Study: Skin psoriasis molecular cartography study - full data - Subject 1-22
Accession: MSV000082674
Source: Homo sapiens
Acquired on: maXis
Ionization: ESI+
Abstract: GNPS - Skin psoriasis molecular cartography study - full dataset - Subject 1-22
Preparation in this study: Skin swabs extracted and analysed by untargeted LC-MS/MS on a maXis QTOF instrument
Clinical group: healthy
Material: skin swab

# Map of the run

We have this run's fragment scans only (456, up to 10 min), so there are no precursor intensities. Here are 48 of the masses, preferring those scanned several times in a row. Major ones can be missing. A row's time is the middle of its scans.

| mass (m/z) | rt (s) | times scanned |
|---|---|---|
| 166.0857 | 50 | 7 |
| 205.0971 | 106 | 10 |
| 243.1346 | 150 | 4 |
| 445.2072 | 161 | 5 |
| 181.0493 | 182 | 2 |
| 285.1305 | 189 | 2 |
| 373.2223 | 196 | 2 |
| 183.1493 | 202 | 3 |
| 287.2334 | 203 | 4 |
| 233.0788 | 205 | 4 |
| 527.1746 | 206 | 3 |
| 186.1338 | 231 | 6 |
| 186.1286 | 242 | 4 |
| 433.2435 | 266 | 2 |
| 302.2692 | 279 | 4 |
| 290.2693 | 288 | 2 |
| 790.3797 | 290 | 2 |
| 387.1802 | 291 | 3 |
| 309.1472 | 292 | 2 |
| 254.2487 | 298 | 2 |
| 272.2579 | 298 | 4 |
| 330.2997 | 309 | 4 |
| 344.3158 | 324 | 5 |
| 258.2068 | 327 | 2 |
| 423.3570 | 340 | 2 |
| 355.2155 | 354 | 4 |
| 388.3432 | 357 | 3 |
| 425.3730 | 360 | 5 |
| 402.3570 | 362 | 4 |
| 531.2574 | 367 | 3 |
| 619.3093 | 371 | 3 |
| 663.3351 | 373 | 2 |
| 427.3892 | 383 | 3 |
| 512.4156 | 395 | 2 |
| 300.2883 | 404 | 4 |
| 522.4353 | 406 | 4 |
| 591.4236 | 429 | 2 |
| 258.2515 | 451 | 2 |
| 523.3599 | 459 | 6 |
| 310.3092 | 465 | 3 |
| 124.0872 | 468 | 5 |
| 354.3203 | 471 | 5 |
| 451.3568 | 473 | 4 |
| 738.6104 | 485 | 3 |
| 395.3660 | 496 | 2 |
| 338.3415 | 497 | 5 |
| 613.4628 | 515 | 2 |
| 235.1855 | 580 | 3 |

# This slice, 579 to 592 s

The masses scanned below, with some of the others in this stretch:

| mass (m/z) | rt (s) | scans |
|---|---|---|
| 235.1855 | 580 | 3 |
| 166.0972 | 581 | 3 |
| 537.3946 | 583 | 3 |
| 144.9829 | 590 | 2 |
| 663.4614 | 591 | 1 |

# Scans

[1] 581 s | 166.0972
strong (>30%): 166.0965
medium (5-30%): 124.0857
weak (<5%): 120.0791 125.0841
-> Likely formula C8H11N3O ([M+H]+, ion C8H12N3O+).
Peak formulas, by exact mass: 166.0965 C8H12N3O+ precursor; 124.0857 C6H10N3+ loss of C2H2O
Chance of each structure for C8H11N3O [M+H]+: CC(=O)Nc1ccc(C)c(N)n1 (in silico) 0.07; CC(=O)Nc1cc(C)cc(N)n1 (in silico) 0.03; CC(=O)Nc1nc(N)ccc1C (in silico) 0.03; other 0.87

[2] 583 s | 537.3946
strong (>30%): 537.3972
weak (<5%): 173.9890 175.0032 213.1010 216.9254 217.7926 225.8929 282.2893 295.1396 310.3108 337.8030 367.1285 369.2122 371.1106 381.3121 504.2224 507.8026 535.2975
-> Best ion formula, uncertain: C35H53O4+.

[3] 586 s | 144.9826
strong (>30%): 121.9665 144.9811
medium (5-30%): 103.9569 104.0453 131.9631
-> Reads as inorganic or metal-containing ion.

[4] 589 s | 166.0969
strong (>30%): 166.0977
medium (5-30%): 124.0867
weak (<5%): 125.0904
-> Likely formula C8H11N3O ([M+H]+, ion C8H12N3O+). This scan alone may not settle the call.
Peak formulas, by exact mass: 166.0977 C8H12N3O+ precursor; 124.0867 C6H10N3+ loss of C2H2O

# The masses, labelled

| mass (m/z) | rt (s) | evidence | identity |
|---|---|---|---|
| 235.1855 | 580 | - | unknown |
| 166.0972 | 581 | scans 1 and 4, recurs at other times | probably C8H11N3O [M+H]+ (perhaps background, or a peak's tail) |
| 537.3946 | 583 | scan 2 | tentatively C35H53O4+ |
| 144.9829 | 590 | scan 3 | probably an inorganic or metal-containing ion |
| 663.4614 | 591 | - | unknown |